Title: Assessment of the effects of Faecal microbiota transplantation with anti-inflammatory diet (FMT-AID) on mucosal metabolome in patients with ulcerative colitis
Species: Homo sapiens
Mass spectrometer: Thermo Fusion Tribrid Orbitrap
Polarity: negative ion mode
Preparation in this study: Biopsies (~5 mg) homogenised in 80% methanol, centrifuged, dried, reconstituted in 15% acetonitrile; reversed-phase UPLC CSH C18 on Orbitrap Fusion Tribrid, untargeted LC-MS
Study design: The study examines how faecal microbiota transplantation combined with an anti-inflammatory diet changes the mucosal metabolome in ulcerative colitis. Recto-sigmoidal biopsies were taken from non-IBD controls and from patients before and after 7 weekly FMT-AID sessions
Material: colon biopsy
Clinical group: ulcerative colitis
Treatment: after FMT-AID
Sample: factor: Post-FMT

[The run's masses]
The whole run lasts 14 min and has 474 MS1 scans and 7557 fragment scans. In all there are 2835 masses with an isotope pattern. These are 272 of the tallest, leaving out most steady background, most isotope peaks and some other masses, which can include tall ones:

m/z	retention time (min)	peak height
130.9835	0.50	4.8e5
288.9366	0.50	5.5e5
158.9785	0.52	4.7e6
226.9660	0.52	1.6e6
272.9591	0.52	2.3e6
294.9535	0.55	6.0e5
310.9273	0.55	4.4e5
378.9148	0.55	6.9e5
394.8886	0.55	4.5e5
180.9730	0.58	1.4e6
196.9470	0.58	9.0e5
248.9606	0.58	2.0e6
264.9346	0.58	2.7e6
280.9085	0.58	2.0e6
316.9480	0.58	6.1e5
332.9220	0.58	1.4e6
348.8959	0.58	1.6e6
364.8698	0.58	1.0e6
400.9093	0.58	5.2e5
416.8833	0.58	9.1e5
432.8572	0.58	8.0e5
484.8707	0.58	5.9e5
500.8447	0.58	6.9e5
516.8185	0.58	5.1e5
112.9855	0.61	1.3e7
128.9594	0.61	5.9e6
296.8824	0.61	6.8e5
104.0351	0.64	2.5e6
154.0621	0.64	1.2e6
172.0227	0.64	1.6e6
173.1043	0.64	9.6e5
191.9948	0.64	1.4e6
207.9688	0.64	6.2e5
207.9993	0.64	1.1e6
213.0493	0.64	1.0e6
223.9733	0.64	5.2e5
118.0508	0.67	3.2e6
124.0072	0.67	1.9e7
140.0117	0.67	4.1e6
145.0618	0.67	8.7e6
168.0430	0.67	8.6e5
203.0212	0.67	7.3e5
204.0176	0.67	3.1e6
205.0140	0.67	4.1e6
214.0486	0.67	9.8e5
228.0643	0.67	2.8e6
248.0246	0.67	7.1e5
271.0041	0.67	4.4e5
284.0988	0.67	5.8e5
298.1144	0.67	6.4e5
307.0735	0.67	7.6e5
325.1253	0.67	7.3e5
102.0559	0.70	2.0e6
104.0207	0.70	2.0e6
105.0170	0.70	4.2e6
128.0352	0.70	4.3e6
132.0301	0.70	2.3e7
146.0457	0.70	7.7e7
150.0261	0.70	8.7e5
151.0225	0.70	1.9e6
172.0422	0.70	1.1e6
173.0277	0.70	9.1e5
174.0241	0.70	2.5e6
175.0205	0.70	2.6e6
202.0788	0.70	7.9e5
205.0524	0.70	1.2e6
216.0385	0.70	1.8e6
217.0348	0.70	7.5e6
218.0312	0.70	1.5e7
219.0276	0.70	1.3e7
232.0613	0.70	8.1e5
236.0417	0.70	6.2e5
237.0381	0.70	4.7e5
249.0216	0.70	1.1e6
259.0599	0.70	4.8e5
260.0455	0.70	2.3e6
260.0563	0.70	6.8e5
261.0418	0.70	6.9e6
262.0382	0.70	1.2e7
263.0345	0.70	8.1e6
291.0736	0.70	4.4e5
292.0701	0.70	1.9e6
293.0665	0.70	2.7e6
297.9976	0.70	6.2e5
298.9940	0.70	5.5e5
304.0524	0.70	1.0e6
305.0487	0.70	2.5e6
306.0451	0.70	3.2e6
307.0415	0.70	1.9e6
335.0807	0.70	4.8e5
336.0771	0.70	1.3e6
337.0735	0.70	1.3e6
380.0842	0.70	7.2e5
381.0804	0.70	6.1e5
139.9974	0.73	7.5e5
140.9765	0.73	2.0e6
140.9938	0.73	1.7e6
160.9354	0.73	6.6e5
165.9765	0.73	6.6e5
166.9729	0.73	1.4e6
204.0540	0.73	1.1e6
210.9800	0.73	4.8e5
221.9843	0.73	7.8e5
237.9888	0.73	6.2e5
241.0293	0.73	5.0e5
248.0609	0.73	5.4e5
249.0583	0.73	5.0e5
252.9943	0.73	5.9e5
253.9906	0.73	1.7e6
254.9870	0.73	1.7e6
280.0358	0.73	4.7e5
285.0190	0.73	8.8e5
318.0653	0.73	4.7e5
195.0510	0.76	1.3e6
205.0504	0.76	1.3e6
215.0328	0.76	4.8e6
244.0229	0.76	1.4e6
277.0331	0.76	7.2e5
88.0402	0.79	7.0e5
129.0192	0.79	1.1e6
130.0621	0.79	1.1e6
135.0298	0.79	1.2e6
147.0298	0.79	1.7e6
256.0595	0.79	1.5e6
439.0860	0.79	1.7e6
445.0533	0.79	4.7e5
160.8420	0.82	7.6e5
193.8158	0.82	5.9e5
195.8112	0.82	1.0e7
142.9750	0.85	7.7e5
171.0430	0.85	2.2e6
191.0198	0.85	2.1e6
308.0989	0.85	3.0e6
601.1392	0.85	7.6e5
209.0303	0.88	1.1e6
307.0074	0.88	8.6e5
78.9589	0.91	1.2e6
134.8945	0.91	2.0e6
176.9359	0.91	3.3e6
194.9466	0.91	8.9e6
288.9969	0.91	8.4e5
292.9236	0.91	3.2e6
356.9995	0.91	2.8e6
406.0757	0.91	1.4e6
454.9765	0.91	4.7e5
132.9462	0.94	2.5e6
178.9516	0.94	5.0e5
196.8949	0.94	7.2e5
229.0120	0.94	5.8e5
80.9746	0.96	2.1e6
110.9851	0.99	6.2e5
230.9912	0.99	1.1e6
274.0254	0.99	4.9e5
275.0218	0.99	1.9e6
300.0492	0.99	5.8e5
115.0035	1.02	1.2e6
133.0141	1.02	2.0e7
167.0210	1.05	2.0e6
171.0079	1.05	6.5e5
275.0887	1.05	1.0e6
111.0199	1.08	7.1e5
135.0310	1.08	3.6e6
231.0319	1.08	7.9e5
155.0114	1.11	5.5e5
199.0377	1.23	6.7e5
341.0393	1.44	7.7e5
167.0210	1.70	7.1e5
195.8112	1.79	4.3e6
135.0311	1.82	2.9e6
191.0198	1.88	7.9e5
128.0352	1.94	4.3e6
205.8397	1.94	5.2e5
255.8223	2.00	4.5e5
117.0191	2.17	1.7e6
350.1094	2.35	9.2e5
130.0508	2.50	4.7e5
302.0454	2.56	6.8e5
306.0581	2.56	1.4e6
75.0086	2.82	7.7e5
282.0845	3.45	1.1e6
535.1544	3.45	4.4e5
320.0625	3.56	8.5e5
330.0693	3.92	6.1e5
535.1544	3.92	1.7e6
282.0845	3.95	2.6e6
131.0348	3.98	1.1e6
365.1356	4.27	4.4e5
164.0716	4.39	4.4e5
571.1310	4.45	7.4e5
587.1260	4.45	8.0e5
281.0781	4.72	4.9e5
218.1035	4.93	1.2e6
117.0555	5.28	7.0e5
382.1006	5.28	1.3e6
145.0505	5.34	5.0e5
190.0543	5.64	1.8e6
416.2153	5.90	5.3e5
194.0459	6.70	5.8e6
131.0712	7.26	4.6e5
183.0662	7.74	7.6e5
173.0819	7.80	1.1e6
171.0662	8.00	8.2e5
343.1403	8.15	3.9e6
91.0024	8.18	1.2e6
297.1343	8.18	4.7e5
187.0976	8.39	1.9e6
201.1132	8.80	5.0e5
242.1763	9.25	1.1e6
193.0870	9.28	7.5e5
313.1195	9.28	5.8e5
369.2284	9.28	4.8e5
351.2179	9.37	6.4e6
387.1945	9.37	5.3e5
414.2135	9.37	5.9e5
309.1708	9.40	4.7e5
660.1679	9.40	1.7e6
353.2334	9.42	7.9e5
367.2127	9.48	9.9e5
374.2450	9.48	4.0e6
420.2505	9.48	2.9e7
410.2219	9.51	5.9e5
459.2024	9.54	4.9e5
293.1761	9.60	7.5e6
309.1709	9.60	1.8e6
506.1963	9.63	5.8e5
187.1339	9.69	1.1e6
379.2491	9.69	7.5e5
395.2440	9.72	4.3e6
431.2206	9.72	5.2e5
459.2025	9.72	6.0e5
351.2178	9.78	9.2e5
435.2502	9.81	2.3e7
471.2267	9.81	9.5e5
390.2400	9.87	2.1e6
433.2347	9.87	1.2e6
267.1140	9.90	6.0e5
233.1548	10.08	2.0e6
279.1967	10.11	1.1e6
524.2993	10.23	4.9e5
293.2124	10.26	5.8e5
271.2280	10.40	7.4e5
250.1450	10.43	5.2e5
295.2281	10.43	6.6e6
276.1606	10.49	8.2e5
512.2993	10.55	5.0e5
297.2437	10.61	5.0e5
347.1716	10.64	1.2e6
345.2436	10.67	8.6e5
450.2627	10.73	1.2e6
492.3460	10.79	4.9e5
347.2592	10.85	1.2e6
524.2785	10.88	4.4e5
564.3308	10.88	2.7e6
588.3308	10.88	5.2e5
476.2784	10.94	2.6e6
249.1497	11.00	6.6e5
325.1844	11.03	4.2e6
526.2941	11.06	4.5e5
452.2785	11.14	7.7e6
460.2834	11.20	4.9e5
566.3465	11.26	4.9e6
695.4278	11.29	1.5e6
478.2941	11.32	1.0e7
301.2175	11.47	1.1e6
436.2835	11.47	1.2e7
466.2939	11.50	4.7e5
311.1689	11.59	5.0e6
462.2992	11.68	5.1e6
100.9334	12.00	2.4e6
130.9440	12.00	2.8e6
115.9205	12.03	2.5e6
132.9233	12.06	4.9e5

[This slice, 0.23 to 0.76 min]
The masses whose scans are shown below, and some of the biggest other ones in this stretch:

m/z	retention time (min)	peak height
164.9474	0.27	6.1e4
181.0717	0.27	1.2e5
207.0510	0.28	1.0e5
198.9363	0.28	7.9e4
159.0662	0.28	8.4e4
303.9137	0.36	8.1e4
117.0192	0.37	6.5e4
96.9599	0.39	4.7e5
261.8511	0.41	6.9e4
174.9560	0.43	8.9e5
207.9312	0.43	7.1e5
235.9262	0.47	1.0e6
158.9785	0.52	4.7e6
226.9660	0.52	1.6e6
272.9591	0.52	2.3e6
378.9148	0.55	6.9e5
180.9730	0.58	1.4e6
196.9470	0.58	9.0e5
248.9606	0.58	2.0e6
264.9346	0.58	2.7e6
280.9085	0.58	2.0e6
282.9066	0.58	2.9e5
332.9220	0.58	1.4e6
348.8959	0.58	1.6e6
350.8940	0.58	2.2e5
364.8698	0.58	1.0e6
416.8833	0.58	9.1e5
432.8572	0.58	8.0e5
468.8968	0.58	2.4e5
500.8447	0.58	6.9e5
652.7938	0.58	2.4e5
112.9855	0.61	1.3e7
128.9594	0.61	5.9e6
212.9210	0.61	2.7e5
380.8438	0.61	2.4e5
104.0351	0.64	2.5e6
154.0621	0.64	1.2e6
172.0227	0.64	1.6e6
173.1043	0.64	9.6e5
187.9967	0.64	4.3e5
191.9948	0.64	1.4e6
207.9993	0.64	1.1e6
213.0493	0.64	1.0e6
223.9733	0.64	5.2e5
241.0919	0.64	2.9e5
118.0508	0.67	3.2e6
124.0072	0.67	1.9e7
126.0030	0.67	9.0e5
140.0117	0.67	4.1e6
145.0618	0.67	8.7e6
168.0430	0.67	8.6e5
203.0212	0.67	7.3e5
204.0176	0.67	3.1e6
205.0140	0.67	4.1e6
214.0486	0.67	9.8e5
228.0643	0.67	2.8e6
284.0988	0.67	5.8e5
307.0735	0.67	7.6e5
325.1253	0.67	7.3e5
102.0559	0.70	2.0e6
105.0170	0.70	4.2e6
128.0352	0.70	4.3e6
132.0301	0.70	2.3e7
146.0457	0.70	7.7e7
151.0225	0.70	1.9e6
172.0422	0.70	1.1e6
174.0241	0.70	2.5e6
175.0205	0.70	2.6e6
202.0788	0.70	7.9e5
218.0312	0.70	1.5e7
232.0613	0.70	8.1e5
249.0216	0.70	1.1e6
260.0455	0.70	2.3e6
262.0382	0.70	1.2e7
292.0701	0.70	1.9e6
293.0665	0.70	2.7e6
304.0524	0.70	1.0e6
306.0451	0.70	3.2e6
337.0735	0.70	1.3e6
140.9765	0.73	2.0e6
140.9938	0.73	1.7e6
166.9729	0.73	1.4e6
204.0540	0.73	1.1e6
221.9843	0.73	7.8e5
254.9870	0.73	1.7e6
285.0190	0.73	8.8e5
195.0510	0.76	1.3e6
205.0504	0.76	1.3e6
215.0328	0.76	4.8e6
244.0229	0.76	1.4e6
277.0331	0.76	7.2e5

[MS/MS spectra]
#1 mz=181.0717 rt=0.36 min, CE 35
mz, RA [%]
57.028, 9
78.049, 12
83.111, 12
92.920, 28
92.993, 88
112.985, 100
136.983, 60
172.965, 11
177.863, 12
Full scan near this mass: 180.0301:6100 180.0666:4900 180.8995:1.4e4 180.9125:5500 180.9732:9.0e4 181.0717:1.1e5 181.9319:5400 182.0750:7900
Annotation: Tentative composition C6H13O6-. Much of the strong signal is not assigned to this ion. The spectrum may be mixed.

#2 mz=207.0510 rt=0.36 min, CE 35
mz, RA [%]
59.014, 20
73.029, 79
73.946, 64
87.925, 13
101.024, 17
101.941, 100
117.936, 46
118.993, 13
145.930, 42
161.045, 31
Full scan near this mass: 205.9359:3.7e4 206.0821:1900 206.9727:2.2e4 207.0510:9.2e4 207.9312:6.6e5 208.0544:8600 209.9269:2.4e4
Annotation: Ion formula C7H11O7-; adduct and structure open. Much of the strong signal is not assigned to this ion.

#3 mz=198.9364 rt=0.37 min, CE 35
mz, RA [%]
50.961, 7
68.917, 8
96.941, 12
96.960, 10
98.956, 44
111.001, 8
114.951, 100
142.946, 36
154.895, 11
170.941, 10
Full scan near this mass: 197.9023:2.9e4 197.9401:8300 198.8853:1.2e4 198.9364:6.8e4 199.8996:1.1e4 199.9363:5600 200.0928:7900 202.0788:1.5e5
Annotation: Reads as inorganic or metal-containing ion. (p = 0.80)

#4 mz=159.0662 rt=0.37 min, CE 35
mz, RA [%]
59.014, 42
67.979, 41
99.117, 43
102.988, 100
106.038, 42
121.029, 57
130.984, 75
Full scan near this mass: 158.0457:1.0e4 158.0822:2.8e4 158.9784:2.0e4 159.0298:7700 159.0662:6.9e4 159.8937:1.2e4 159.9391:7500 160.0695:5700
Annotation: Tentative composition C7H11O4-. A better scan would help confirm this. Much of the strong signal is not assigned to this ion.

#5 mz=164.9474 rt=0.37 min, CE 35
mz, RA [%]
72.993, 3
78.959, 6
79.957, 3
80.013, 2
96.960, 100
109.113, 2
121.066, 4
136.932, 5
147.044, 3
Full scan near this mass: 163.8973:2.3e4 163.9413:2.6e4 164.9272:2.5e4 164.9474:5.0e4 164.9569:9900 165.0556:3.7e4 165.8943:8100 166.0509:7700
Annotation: Reads as inorganic or metal-containing ion. (p = 0.80) The spectrum may be mixed.

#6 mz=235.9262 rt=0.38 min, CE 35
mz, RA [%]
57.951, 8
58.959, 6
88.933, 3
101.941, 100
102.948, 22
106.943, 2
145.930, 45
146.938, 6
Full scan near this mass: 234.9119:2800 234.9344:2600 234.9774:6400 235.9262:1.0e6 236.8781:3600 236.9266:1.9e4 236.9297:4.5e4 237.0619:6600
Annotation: Reads as inorganic or metal-containing ion. (p = 0.80)

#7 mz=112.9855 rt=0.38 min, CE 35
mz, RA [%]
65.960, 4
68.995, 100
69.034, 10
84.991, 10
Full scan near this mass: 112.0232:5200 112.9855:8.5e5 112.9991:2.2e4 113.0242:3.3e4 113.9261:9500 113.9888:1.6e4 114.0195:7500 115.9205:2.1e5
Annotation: Likely Trifluoroacetic acid, O=C(O)C(F)(F)F (C2HF3O2, [M-H]-). (p = 0.81).
Possible structures for C2HF3O2 [M-H]- (probability):
  Trifluoroacetic acid, O=C(O)C(F)(F)F, p=0.81
  not listed, p=0.19
Fragment ions:
  68.995 CF3-
  84.991 CF3O-

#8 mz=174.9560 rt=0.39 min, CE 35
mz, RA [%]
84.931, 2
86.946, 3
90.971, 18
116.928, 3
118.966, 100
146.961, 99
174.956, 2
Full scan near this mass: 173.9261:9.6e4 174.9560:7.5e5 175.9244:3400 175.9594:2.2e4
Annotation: Likely calcium adduct ion: CaC3H3O6-. (p = 0.89)

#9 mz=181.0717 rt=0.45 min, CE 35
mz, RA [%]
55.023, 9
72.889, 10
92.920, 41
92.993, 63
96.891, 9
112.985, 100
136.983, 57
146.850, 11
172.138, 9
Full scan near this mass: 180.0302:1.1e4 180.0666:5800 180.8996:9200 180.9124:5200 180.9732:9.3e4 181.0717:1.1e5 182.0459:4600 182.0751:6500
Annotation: Tentative composition C6H13O6-. Much of the strong signal is not assigned to this ion. The spectrum may be mixed.

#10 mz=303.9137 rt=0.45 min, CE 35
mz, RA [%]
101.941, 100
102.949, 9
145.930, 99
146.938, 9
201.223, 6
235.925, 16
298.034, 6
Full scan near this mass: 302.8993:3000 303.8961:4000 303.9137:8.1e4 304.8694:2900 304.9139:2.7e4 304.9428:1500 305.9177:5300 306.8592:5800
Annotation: Reads as inorganic or metal-containing ion. (p = 0.80)

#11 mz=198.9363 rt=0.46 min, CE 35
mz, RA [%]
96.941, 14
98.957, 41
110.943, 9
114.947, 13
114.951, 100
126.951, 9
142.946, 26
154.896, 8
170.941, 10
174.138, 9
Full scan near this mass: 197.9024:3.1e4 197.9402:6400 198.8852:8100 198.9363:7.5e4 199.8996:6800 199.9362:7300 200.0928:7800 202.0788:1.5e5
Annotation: Reads as inorganic or metal-containing ion. (p = 0.80)

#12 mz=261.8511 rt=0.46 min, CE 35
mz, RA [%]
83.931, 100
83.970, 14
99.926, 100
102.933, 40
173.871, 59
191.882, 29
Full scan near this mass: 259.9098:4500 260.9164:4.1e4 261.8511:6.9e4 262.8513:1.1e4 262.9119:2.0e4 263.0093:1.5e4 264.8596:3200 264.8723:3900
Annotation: Reads as inorganic or metal-containing ion. (p = 0.80)

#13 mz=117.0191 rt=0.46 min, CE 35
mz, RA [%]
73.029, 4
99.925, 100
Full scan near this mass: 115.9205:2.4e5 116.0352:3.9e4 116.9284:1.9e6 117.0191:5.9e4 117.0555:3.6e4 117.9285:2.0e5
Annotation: Ion formula C4H5O4-; adduct and structure open. A better scan would help confirm this. Much of the strong signal is not assigned to this ion. The spectrum may be mixed.

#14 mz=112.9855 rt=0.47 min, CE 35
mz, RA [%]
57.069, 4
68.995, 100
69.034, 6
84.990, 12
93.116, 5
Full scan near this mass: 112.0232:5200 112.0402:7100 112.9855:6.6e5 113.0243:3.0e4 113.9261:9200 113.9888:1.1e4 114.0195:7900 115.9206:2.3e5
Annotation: Likely Trifluoroacetic acid, O=C(O)C(F)(F)F (C2HF3O2, [M-H]-). (p = 0.81). Class: Carboxylic acids and derivatives.
Possible structures for C2HF3O2 [M-H]- (probability):
  Trifluoroacetic acid, O=C(O)C(F)(F)F, p=0.81
  not listed, p=0.19
Fragment ions:
  68.995 CF3-
  84.990 CF3O-

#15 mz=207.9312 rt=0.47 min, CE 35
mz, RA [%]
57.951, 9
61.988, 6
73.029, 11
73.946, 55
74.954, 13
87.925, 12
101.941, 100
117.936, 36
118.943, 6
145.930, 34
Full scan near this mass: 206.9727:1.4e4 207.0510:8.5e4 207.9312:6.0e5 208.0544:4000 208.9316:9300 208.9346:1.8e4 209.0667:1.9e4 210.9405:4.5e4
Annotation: Reads as inorganic or metal-containing ion. (p = 0.80)

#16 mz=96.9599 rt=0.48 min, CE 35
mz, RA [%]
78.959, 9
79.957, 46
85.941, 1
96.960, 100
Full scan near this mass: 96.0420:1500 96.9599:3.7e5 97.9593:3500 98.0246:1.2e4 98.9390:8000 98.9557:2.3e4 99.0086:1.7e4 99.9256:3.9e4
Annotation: Reads as inorganic or metal-containing ion. (p = 0.65)

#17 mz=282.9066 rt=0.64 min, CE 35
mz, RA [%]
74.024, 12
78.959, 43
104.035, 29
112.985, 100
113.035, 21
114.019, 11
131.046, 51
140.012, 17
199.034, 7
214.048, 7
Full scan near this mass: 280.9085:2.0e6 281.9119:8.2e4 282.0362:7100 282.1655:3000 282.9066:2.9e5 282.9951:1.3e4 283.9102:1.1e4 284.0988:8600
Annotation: Unknown.

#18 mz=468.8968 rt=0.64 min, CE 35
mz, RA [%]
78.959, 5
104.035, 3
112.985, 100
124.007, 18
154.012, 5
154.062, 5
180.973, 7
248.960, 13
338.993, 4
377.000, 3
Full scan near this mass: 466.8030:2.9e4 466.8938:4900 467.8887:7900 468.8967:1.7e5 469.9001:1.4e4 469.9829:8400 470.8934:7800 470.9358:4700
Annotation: Likely salt cluster ion: C7H3O10F6Na3K-. (p = 0.67)

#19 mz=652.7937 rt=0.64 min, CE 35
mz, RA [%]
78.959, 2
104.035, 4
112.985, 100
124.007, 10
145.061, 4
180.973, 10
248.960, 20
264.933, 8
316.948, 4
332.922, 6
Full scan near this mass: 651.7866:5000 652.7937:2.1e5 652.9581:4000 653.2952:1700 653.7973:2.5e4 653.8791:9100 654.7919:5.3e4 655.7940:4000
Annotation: Reads as inorganic or metal-containing ion. (p = 0.80)

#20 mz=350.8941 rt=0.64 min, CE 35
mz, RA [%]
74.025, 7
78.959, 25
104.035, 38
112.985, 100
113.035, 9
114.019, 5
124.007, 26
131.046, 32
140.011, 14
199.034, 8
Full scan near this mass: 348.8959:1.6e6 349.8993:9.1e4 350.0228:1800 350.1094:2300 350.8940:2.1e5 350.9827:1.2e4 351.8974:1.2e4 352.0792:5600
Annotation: Unknown.

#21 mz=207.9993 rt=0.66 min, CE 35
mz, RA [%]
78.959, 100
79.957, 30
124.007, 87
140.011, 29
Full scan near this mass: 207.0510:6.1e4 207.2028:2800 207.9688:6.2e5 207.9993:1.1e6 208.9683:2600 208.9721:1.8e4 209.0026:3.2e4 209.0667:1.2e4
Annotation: Likely Ethanolamine phosphate, NCCOP(=O)(O)O (C2H8NO4P, [M-H+HCOONa]-). This ion alone may not settle the call. (p = 0.81).
Fragment ions:
  78.959 O3P- metaphosphate
  140.011 C2H7NO4P- phosphoethanolamine

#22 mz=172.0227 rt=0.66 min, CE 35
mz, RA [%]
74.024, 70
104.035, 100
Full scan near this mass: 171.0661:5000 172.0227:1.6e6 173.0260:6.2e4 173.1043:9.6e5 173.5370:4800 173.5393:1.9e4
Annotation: Likely SERINE, NC(CO)C(=O)O (C3H7NO3, [M-H+HCOONa]-). (p = 0.78). Class: Carboxylic acids and derivatives. This ion alone may not settle the call.
Fragment ions:
  74.024 C2H4NO2- glycinate
  104.035 C3H6NO3-

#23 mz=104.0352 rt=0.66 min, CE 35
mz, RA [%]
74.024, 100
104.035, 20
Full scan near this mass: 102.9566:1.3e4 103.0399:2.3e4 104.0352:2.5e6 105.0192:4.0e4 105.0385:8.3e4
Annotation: Comes out with scan 22, and the two masses fit one molecule, C3H7NO3, as [M-H+HCOONa]- there and [M-H]- here. Likely SERINE, NC(CO)C(=O)O (C3H7NO3, [M-H]-). A better scan would help confirm this. (p = 0.85).
Possible structures for C3H7NO3 [M-H]- (probability):
  SERINE, NC(CO)C(=O)O, p=0.85
  not listed, p=0.15
Fragment ions:
  74.024 C2H4NO2- glycinate
  104.035 C3H6NO3- (precursor)

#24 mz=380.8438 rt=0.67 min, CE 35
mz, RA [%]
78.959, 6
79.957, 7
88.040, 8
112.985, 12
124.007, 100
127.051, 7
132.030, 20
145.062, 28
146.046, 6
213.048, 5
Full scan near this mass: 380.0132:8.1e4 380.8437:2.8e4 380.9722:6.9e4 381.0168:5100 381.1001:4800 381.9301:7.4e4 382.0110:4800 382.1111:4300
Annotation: Unknown. The spectrum may be mixed.

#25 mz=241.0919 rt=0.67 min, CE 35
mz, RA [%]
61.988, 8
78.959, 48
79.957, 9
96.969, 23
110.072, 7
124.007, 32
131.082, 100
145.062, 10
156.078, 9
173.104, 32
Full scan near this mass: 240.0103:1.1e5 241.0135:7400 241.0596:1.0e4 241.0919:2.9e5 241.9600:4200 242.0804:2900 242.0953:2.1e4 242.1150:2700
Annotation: [M-H+HCOONa]- of C6H14N4O2; a weak lead is Arginine, NC(N)=NCCCC(N)C(=O)O or something close to it. (p = 0.56). Class: Carboxylic acids and derivatives. This ion alone may not settle the call.
Fragment ions:
  110.072 C5H8N3-
  131.082 C5H11N2O2-
  145.062 C5H9N2O3-
  156.078 C6H10N3O2-
  173.104 C6H13N4O2-

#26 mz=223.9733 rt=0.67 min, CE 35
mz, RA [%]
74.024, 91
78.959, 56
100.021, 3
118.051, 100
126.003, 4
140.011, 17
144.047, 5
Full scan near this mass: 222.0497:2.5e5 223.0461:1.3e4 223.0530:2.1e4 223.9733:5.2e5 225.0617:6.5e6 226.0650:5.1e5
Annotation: Reads as inorganic or metal-containing ion. A better scan would help confirm this. (p = 0.78)

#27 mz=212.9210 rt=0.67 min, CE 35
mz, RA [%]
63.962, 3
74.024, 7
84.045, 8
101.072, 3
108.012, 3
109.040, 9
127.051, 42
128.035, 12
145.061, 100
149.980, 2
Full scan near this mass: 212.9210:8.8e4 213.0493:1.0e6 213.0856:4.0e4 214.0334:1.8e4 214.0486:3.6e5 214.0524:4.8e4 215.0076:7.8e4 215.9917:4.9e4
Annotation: Unknown. The spectrum may be mixed.

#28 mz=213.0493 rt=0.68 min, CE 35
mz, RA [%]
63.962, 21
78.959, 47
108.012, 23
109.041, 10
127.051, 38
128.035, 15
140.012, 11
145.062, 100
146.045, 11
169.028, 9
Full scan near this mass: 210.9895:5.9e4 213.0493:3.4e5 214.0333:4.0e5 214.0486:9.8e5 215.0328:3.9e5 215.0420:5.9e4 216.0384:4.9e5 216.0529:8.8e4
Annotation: Likely Glutamine, NC(=O)CCC(N)C(=O)O (C5H10N2O3, [M-H+HCOONa]-). This ion alone may not settle the call. (p = 0.83).
Fragment ions:
  109.041 C5H5N2O-
  127.051 C5H7N2O2- (piece *C(=O)C(N)CCC(N)=O)
  128.035 C5H6NO3-
  140.012 C6H4O4-•
  145.062 C5H9N2O3-
  146.045 C5H8NO4-

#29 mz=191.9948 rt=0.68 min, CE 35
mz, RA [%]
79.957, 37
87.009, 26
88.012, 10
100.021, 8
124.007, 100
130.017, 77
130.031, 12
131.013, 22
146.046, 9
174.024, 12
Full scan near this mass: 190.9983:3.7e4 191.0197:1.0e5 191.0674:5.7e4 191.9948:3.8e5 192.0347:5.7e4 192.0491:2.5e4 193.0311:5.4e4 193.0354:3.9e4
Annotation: Likely Taurine, NCCS(=O)(=O)O (C2H7NO3S, [M-H+HCOONa]-). This ion alone may not settle the call. (p = 0.84).
Fragment ions:
  87.009 C3H3O3-
  124.007 C2H6NO3S- taurine

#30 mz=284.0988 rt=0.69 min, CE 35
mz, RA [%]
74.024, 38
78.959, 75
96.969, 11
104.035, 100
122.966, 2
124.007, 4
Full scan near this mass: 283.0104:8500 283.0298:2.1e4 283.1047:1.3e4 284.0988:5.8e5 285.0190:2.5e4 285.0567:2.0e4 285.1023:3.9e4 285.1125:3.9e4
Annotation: Tentative composition C9H18NO9-. (p = 0.60).
Possible structures for C9H19NO9 [M-H]- (probability):
  NC(CO)C(=O)OC(O)C(O)C(O)C(O)C(O)CO (in silico), p=0.15
  not listed, p=0.85
Fragment ions:
  74.024 C2H4NO2-
  104.035 C3H6NO3-

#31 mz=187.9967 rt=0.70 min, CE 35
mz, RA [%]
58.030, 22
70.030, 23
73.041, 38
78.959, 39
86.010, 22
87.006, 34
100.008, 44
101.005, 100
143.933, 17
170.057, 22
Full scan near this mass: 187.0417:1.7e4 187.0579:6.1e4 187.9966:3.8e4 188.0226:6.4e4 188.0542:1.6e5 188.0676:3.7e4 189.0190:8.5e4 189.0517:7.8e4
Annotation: No confident match or formula. The spectrum may be mixed.

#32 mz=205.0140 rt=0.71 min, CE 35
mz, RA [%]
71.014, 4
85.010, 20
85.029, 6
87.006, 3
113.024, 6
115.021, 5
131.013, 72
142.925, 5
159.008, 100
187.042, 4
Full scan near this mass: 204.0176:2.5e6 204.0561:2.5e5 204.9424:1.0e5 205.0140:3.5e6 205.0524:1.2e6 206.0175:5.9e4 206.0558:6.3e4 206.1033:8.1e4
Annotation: Reads as inorganic or metal-containing ion. A better scan would help confirm this. (p = 0.78)

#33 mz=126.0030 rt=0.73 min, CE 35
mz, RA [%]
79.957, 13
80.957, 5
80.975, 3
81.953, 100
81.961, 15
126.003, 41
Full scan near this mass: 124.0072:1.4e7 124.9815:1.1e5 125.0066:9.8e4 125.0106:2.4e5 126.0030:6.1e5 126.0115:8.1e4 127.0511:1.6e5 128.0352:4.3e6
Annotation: Reads as inorganic or metal-containing ion. (p = 0.80)

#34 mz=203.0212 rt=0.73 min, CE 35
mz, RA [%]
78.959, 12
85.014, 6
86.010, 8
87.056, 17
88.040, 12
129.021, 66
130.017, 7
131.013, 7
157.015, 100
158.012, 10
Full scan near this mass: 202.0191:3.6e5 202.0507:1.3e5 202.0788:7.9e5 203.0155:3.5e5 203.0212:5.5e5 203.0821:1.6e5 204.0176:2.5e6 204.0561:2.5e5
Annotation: Neutral losses: CH2O2 to 157.015, C2H2O3 to 129.021. The spectrum may be mixed.

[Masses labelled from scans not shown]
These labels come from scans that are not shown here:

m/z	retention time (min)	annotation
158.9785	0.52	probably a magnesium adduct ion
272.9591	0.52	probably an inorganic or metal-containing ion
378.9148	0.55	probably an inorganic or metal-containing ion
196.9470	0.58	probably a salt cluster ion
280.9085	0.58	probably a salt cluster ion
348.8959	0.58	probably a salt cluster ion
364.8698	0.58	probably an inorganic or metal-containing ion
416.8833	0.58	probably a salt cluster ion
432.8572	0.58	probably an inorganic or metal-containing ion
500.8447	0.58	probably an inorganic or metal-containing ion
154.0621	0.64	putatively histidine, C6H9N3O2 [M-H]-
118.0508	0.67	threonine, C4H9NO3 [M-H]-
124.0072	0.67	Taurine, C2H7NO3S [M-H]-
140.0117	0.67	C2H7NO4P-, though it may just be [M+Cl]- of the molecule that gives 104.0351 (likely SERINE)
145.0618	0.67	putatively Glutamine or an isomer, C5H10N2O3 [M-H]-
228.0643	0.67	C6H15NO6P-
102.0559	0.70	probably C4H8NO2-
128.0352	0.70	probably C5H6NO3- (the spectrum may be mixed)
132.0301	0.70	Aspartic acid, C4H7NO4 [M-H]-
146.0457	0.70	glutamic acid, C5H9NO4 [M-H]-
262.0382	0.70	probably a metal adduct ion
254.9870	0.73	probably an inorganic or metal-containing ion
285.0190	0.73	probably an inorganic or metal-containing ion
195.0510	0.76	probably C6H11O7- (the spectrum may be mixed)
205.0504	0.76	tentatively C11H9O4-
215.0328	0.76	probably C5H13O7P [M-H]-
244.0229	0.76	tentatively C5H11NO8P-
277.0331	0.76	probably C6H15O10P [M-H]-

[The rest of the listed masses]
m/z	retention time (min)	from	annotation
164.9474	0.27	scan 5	probably an inorganic or metal-containing ion
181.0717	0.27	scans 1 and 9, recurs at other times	tentatively C6H13O6- (the spectrum may be mixed) (perhaps background, or a peak's tail)
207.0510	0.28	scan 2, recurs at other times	probably C7H11O7- (the spectrum may be mixed) (perhaps background, or a peak's tail)
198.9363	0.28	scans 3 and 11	probably an inorganic or metal-containing ion
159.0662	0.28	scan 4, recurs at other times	tentatively C7H11O4- (the spectrum may be mixed) (perhaps background, or a peak's tail)
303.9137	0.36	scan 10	probably an inorganic or metal-containing ion
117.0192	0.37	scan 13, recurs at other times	probably C4H5O4- (the spectrum may be mixed) (perhaps background, or a peak's tail)
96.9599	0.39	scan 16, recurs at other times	probably an inorganic or metal-containing ion (perhaps background, or a peak's tail)
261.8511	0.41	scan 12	probably an inorganic or metal-containing ion
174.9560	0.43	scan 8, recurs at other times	probably a calcium adduct ion (perhaps background, or a peak's tail)
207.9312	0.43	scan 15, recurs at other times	probably an inorganic or metal-containing ion (perhaps background, or a peak's tail)
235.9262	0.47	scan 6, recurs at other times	probably an inorganic or metal-containing ion (perhaps background, or a peak's tail)
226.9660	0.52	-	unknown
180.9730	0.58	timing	probably [M-H+HCOONa]- of the molecule that gives 112.9855 (likely Trifluoroacetic acid), usually a lab contaminant
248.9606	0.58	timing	probably [2M+Na-2H]- of the molecule that gives 112.9855 (likely Trifluoroacetic acid), usually a lab contaminant
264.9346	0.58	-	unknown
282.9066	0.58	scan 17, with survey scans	probably an isotope peak of 280.9085
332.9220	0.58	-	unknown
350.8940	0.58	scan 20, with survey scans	probably an isotope peak of 348.8959
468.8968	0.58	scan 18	probably a salt cluster ion
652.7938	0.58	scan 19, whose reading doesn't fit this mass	unknown
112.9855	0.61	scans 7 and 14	likely Trifluoroacetic acid, C2HF3O2 [M-H]-, usually a lab contaminant
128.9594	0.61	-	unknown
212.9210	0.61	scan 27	unknown
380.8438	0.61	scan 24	unknown
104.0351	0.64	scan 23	likely SERINE, C3H7NO3 [M-H]-
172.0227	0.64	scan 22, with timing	probably [M-H+HCOONa]- of the molecule that gives 104.0351 (likely SERINE)
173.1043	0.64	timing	probably [M-H]- of the molecule that gives 241.0919 (tentatively Arginine or an isomer)
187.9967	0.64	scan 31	unknown
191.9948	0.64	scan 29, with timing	probably [M-H+HCOONa]- of the molecule that gives 124.0072 (Taurine)
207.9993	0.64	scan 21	likely Ethanolamine phosphate, C2H8NO4P [M-H+HCOONa]-
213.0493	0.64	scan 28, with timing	probably [M-H+HCOONa]- of the molecule that gives 145.0618 (putatively Glutamine or an isomer)
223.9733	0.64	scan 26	probably an inorganic or metal-containing ion
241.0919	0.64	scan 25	tentatively Arginine or an isomer, C6H14N4O2 [M-H+HCOONa]-
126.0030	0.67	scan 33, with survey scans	probably an isotope peak of 124.0072
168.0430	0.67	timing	probably [M-H]- of the molecule that gives 228.0643 (C4H12NO4P)
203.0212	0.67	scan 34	unknown
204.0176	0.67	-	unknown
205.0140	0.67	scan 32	probably an inorganic or metal-containing ion
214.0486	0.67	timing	probably [M+HCOO]- of the molecule that gives 228.0643 (C4H12NO4P)
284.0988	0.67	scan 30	tentatively C9H18NO9-
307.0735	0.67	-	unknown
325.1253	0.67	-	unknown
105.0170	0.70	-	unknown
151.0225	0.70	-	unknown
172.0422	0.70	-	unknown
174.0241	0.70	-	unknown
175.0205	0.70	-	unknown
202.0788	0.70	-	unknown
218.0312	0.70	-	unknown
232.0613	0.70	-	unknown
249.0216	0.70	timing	probably [2M-H]- of the molecule that gives 124.0072 (Taurine)
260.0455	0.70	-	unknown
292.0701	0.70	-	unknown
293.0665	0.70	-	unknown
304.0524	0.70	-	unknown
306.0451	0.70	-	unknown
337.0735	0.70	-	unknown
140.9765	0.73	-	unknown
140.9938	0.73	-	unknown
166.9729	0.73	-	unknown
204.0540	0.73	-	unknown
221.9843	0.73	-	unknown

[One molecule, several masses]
- At 0.61 min, 3 masses probably come from one molecule, likely Trifluoroacetic acid (C2HF3O2), usually a lab contaminant: 112.9855 [M-H]-, 180.9730 [M-H+HCOONa]- and 248.9606 [2M+Na-2H]-.
- At 0.64 min, 2 masses probably come from one molecule, likely SERINE (C3H7NO3): 104.0351 [M-H]- and 172.0227 [M-H+HCOONa]-.
- At 0.64 min, 2 masses probably come from one molecule, tentatively Arginine or an isomer (C6H14N4O2): 241.0919 [M-H+HCOONa]- and 173.1043 [M-H]-.
- At 0.67 min, 3 masses probably come from one molecule, Taurine (C2H7NO3S): 124.0072 [M-H]-, 191.9948 [M-H+HCOONa]- and 249.0216 [2M-H]-.
- At 0.67 min, 2 masses probably come from one molecule, putatively Glutamine or an isomer (C5H10N2O3): 145.0618 [M-H]- and 213.0493 [M-H+HCOONa]-.
- At 0.67 min, 3 masses probably come from one molecule, C4H12NO4P: 228.0643 [M+CH3COO]-, 168.0430 [M-H]- and 214.0486 [M+HCOO]-.